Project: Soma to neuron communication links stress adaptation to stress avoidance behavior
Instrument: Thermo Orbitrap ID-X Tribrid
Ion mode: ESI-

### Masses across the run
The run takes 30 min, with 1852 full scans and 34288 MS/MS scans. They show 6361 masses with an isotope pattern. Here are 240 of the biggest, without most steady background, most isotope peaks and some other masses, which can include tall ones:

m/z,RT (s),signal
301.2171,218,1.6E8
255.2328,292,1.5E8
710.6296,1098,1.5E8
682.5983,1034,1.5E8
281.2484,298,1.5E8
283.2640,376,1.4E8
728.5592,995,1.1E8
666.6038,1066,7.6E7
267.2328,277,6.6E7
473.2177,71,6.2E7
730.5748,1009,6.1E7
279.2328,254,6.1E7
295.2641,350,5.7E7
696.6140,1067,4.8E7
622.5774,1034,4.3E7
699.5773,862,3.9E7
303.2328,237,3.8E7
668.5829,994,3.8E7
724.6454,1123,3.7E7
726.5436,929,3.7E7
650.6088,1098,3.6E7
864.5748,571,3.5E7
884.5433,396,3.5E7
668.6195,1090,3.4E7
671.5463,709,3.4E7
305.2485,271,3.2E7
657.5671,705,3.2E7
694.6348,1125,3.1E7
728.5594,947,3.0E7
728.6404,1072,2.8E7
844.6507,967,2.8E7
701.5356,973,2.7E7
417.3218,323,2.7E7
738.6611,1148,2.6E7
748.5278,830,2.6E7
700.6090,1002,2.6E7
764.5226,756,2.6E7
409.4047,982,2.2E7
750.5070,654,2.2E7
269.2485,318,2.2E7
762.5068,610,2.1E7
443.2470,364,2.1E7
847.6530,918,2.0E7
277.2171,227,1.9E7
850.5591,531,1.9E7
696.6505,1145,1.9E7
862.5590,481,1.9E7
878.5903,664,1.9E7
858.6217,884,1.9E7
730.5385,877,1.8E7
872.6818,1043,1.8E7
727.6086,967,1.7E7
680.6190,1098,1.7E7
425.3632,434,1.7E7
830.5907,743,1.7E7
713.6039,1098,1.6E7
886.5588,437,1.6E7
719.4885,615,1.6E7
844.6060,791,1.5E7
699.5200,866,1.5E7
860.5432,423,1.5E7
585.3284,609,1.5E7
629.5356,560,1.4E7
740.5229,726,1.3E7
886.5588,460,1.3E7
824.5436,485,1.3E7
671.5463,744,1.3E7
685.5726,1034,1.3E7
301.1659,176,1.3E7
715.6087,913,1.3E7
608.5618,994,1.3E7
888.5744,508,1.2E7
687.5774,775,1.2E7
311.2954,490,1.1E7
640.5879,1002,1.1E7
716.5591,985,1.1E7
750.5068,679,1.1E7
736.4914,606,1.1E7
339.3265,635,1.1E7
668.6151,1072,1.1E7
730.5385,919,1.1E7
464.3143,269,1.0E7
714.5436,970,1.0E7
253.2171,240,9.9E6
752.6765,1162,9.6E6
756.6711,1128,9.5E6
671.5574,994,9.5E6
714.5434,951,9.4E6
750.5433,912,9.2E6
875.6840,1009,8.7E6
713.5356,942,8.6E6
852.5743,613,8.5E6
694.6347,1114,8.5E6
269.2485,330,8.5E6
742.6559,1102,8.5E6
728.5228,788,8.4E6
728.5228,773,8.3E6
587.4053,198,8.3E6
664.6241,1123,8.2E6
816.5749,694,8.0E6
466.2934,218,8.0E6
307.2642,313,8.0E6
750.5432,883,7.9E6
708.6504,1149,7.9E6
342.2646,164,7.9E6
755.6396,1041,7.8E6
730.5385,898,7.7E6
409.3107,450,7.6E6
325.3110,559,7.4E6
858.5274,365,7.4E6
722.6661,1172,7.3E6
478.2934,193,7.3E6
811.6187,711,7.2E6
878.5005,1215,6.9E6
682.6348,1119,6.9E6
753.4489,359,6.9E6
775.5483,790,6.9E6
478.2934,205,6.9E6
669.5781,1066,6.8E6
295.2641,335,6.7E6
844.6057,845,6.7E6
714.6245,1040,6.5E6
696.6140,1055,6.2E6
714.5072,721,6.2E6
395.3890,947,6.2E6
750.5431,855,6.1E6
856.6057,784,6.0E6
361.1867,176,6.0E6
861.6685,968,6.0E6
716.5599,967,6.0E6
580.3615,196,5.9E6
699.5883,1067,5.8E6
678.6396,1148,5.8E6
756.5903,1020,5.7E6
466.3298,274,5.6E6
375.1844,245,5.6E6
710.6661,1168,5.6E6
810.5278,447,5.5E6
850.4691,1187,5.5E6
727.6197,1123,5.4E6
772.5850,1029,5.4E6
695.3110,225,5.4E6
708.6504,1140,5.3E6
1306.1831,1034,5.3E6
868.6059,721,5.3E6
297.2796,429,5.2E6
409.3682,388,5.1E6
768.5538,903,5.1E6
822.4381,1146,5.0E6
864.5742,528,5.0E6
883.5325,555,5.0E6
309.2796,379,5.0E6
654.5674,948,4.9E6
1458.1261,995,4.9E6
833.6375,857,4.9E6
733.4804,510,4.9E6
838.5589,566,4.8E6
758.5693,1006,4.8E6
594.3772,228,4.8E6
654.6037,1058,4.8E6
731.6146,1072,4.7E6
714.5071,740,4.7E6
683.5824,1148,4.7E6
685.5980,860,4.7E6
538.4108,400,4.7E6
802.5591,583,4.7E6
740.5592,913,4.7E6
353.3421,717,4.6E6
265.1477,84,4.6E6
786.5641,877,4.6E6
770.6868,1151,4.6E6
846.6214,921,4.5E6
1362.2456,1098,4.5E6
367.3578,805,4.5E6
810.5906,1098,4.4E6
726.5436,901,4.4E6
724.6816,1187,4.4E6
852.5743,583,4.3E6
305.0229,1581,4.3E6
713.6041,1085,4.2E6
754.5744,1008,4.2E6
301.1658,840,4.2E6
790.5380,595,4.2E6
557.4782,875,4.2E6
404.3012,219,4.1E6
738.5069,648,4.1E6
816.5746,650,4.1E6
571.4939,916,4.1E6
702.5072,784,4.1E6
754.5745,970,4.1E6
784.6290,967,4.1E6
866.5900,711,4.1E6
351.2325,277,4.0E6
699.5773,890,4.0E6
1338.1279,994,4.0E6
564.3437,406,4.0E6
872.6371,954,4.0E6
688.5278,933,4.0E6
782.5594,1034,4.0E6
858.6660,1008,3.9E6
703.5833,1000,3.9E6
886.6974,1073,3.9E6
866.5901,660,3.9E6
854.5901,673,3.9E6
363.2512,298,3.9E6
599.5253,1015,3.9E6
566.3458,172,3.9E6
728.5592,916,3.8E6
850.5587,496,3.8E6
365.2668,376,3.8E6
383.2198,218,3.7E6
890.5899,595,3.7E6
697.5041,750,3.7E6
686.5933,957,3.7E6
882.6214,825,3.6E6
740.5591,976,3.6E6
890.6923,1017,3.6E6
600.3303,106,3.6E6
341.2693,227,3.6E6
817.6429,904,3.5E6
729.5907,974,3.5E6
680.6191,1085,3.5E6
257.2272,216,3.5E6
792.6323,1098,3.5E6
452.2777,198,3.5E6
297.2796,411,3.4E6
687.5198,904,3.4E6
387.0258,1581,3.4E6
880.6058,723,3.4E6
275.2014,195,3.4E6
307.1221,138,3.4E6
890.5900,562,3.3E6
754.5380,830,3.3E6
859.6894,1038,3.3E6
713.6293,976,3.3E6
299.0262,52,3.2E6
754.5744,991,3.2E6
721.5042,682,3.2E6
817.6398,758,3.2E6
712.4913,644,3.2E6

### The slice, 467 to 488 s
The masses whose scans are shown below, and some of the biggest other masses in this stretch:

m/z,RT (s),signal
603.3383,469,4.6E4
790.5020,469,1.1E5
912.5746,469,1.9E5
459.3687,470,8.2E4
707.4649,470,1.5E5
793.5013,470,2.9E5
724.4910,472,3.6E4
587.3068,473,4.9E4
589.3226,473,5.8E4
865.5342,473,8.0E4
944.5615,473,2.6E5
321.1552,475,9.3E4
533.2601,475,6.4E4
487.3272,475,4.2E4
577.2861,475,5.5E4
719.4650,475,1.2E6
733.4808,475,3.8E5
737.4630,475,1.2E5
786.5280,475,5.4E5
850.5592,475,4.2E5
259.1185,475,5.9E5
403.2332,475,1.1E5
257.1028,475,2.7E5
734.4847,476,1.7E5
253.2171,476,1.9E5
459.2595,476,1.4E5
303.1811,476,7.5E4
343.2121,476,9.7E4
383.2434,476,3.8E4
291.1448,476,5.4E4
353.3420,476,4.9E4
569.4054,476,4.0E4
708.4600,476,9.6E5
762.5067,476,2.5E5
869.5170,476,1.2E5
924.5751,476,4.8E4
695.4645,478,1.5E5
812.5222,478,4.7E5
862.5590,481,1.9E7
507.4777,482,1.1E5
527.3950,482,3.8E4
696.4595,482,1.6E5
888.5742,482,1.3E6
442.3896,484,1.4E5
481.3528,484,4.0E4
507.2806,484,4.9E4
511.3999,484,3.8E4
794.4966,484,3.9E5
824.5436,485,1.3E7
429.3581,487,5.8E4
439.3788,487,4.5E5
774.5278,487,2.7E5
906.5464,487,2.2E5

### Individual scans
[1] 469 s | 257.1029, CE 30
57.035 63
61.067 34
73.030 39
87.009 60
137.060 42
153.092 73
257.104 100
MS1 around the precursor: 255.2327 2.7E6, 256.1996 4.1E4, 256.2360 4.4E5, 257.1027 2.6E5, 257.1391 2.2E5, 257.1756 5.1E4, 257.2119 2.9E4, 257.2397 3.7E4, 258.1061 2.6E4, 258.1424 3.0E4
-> The ion is C12H17O6-.
Assigned peaks: 257.104: precursor | 153.092: C9H13O2- | 137.060: C8H9O2- | 87.009: C3H3O3- | 73.030: C3H5O2- | 61.067: C3H9O- | 57.035: C3H5O-

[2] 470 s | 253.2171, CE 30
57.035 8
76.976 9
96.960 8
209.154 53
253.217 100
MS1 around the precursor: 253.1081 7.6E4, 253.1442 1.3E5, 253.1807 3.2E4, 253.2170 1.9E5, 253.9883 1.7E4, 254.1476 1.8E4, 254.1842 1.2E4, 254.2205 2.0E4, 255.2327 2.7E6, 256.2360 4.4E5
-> The ion is C16H29O2-. May be an in-source fragment.
Assigned peaks: 253.217: precursor | 209.154: C13H21O2- | 57.035: C3H5O-

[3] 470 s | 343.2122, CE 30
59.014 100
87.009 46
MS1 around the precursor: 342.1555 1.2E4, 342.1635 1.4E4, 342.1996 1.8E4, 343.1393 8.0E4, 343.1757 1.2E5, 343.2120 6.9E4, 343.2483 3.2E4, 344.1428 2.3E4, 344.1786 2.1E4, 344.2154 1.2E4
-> The ion is C18H31O6-.
Assigned peaks: 87.009: C3H3O3- | 59.014: C2H3O2-

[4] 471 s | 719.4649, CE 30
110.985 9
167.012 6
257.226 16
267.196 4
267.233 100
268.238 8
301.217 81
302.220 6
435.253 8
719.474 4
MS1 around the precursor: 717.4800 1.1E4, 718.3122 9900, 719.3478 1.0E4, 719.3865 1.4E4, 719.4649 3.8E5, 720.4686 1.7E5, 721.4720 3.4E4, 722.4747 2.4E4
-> Ion C41H68O8P-, likely [M-H]- of C41H69O8P; structure open. Class: Glycerophospholipids.
Candidates for C41H69O8P [M-H]-, with the chance of each: 49% CCC=CCC=CCC=CCC=CCC=CCCCC(=O)OC(COC(=O)CCCCCCCC=CCCCCCCC)COP(=O)(O)OC | 3% CCC=CCC=CCC=CCC=CCCCCC(=O)OC(COC(=O)CCCCCCCC=CCC=CCCCCCC)COP(=O)(O)OC | 3% CCC=CCC=CCC=CCC=CCC=CCCCC(=O)OCC(COP(=O)(O)OC)OC(=O)CCCCCCCC=CCCCCCCC (in silico) | 45% something else
Assigned peaks: 435.253: C21H40O7P- | 301.217: C20H29O2- | 267.233: C17H31O2- | 267.196: C16H27O3- | 167.012: C4H8O5P- | 110.985: CH4O4P-

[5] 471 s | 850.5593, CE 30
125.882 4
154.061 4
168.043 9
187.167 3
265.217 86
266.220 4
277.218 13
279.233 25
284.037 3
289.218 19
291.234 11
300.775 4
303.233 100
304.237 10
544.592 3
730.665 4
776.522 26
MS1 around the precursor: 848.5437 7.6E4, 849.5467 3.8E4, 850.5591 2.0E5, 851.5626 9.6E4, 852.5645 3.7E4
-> The fragments point to phosphatidylcholine: PC 17:2_20:4, C45H78NO8P, [M+CH3COO]-.
Assigned peaks: 776.522: C44H75NO8P- | 303.233: C20H31O2- | 291.234: C19H31O2- | 289.218: C19H29O2- | 279.233: C18H31O2- | 277.218: C18H29O2- | 265.217: C17H29O2- | 168.043: C4H11NO4P-

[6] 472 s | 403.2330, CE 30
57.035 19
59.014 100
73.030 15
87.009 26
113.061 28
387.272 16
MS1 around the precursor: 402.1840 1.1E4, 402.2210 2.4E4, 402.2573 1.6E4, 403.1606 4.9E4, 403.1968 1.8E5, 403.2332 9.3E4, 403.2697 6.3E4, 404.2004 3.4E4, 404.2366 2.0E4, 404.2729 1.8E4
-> The ion is C20H35O8-.
Assigned peaks: 113.061: C6H9O2- | 87.009: C3H3O3- | 73.030: C3H5O2- | 59.014: C2H3O2- | 57.035: C3H5O-

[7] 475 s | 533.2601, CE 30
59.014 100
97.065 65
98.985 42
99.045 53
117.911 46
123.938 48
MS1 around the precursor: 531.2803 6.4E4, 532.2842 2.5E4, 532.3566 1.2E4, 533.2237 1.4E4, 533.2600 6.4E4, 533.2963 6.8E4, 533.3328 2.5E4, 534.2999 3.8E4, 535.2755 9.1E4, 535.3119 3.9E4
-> Best ion formula, uncertain: C25H41O12-. This ion alone may not settle the call. The spectrum may be mixed.
Assigned peaks: 99.045: C5H7O2- | 97.065: C6H9O- | 59.014: C2H3O2-

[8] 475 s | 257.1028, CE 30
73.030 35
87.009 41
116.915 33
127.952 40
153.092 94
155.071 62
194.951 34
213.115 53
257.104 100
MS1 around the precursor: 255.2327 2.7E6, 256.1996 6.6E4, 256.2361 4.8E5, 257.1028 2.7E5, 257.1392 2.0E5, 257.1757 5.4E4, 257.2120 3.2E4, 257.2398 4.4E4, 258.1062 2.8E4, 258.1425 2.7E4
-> The ion is C12H17O6-.
Assigned peaks: 257.104: precursor | 155.071: C8H11O3- | 153.092: C9H13O2- | 87.009: C3H3O3- | 73.030: C3H5O2-

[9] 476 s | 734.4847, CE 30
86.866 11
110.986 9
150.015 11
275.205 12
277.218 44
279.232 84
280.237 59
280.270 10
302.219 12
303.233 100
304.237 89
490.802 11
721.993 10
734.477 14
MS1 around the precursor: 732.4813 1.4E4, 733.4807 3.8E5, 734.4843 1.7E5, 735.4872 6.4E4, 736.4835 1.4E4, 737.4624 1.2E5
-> Ion C42H70O8P-, likely [M-H]- of C42H71O8P; structure open. Class: Glycerophospholipids. The selected precursor is its M+1 isotope peak.

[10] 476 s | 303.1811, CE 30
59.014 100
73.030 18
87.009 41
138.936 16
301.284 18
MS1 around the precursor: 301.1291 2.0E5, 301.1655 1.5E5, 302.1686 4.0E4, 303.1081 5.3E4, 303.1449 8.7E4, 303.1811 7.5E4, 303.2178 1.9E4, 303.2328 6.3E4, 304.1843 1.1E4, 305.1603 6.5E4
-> The ion is C15H27O6-.
Assigned peaks: 87.009: C3H3O3- | 73.030: C3H5O2- | 59.014: C2H3O2-

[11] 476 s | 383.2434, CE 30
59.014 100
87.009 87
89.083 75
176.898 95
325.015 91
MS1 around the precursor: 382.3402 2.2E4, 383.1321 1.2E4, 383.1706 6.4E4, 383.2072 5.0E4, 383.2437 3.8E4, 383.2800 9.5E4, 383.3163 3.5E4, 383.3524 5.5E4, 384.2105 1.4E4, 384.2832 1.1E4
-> Best ion formula, uncertain: C21H35O6-. The spectrum may be mixed.

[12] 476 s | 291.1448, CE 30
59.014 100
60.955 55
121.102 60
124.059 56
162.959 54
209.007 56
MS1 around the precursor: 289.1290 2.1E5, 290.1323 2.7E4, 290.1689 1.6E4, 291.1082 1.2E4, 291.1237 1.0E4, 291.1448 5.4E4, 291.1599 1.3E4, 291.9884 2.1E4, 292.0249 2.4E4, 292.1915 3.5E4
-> The ion is C13H23O7-. A better scan would help confirm this. Some main peaks are unassigned, so the spectrum may be mixed.

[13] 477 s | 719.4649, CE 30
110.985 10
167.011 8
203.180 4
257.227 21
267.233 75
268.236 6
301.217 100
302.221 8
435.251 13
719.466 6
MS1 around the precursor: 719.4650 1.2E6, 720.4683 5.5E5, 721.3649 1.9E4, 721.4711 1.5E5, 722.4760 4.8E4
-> Ion C41H68O8P-, likely [M-H]- of C41H69O8P; structure open. Class: Glycerophospholipids.
Candidates for C41H69O8P [M-H]-, with the chance of each: 49% CCC=CCC=CCC=CCC=CCC=CCCCC(=O)OC(COC(=O)CCCCCCCC=CCCCCCCC)COP(=O)(O)OC | 3% CCC=CCC=CCC=CCC=CCCCCC(=O)OC(COC(=O)CCCCCCCC=CCC=CCCCCCC)COP(=O)(O)OC | 3% CCC=CCC=CCC=CCC=CCC=CCCCC(=O)OCC(COP(=O)(O)OC)OC(=O)CCCCCCCC=CCCCCCCC (in silico) | 45% something else
Assigned peaks: 719.466: precursor | 435.251: C21H40O7P- | 301.217: C20H29O2- | 267.233: C17H31O2- | 257.227: C19H29- | 167.011: C4H8O5P- | 110.985: CH4O4P-

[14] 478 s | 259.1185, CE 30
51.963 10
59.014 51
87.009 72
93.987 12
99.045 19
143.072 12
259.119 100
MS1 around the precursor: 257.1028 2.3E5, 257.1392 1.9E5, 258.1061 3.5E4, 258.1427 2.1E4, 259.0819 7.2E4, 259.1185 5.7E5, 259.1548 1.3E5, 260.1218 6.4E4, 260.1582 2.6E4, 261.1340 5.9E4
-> The ion is C12H19O6-.
Assigned peaks: 259.119: precursor | 143.072: C7H11O3- | 99.045: C5H7O2- | 87.009: C3H3O3- | 59.014: C2H3O2-

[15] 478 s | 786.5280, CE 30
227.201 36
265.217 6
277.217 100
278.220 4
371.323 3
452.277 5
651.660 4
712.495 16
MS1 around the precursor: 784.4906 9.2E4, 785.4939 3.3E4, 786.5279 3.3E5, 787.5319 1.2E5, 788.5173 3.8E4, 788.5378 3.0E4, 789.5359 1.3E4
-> [M+CH3COO]- of PC 14:0_18:3, C40H74NO8P (rule-based lipid annotation). Double-bond positions are not determined.
Assigned peaks: 452.277: C21H43NO7P- | 277.217: C18H29O2- | 265.217: C17H29O2- | 227.201: C14H27O2-

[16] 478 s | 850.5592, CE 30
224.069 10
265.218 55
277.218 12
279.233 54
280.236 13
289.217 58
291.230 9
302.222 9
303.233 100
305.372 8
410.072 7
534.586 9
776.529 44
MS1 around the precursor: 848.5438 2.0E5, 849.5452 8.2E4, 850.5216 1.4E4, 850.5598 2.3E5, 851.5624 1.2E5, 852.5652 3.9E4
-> Ion C47H81NO10P-, likely [M+CH3COO]- of C45H78NO8P; structure open. Class: Glycerophospholipids.
Assigned peaks: 303.233: C20H31O2- | 289.217: C19H29O2- | 279.233: C18H31O2- | 277.218: C18H29O2- | 265.218: C17H29O2- | 224.069: C7H15NO5P-

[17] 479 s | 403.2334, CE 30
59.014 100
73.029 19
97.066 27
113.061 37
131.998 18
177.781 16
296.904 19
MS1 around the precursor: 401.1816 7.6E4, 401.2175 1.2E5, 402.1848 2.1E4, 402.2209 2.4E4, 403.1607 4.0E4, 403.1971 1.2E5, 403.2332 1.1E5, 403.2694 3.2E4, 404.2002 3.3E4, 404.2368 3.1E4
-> The ion is C20H35O8-.
Assigned peaks: 113.061: C6H9O2- | 97.066: C6H9O- | 73.029: C3H5O2- | 59.014: C2H3O2-

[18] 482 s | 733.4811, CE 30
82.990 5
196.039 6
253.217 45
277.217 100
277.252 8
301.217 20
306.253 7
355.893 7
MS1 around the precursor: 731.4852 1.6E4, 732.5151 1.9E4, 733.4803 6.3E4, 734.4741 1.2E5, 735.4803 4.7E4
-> Ion C42H70O8P-, likely [M-H]- of C42H71O8P; structure open. A better scan would help confirm this.
Candidates for C42H71O8P [M-H]-, with the chance of each: 27% CCC=CCC=CCC=CCCCCCCCCCC(=O)OC(COC(=O)CCCCCCCC=CCC=CCC=CCC)COP(=O)(O)OC | 7% CCC=CCC=CCC=CCCCCCCCC(=O)OCC(COP(=O)(O)OCCC)OC(=O)CCCCCCCC=CCC=CCC=CCC | 4% CCC=CCC=CCC=CCC=CCCCCCCC(=O)OC(COC(=O)CCCCCCCC=CCC=CCCCCC)COP(=O)(O)OC | 62% something else
Assigned peaks: 301.217: C20H29O2- | 277.217: C18H29O2- | 253.217: C16H29O2- | 82.990: H4O3P-

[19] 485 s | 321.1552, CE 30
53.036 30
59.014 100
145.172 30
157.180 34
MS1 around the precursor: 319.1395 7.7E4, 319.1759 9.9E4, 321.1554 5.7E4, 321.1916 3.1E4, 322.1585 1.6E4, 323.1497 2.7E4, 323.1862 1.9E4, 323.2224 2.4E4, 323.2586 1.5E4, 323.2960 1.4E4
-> Best ion formula, uncertain: C14H25O8-.
Assigned peaks: 59.014: C2H3O2-

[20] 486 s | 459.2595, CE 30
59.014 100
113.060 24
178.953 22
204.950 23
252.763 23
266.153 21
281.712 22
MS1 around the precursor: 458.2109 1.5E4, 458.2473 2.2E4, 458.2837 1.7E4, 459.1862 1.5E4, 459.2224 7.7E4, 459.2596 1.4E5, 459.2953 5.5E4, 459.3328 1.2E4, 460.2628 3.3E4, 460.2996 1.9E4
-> Best ion formula, uncertain: C23H39O9-. A better scan would help confirm this. The spectrum may be mixed.
Assigned peaks: 113.060: C6H9O2- | 59.014: C2H3O2-

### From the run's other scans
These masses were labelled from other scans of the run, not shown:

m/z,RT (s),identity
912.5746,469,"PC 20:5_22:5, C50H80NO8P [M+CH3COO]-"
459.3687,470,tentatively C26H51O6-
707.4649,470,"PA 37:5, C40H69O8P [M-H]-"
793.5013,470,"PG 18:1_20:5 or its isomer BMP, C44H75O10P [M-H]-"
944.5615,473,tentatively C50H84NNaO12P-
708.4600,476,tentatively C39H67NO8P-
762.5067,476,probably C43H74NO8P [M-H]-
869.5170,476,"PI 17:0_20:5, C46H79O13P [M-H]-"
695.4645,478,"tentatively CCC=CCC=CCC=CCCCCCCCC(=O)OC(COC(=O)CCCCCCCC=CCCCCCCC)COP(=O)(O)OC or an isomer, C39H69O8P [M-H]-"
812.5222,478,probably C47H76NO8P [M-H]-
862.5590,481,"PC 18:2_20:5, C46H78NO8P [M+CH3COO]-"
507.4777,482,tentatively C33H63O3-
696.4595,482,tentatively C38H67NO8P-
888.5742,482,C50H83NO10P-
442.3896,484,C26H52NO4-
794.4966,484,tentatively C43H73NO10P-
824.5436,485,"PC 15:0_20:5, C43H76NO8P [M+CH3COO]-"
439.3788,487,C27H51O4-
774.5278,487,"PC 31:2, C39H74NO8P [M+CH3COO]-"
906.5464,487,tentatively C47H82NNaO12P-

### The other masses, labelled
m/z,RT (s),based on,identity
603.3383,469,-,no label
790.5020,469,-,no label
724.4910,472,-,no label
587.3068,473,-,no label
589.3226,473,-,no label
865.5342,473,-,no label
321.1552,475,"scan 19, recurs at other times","tentatively C14H25O8- (perhaps background, or a peak's tail)"
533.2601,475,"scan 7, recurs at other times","tentatively C25H41O12- (the spectrum may be mixed) (perhaps background, or a peak's tail)"
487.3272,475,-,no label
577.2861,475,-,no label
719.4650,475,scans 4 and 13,probably C41H69O8P [M-H]-
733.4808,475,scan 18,probably C42H71O8P [M-H]-
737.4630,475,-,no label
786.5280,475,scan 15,"PC 14:0_18:3, C40H74NO8P [M+CH3COO]-"
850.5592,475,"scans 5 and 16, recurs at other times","PC 17:2_20:4, C45H78NO8P [M+CH3COO]- (perhaps background, or a peak's tail)"
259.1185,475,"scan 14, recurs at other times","C12H19O6- (perhaps background, or a peak's tail)"
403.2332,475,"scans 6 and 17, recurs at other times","C20H35O8- (perhaps background, or a peak's tail)"
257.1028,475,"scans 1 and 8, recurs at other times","C12H17O6- (perhaps background, or a peak's tail)"
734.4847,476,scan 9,perhaps an isotope peak of C42H70O8P-
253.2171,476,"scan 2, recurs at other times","C16H29O2- (perhaps background, or a peak's tail)"
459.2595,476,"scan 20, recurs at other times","tentatively C23H39O9- (the spectrum may be mixed) (perhaps background, or a peak's tail)"
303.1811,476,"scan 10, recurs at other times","C15H27O6- (perhaps background, or a peak's tail)"
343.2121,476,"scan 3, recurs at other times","C18H31O6- (perhaps background, or a peak's tail)"
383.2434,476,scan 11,tentatively C21H35O6- (the spectrum may be mixed)
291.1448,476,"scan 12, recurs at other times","probably C13H23O7- (the spectrum may be mixed) (perhaps background, or a peak's tail)"
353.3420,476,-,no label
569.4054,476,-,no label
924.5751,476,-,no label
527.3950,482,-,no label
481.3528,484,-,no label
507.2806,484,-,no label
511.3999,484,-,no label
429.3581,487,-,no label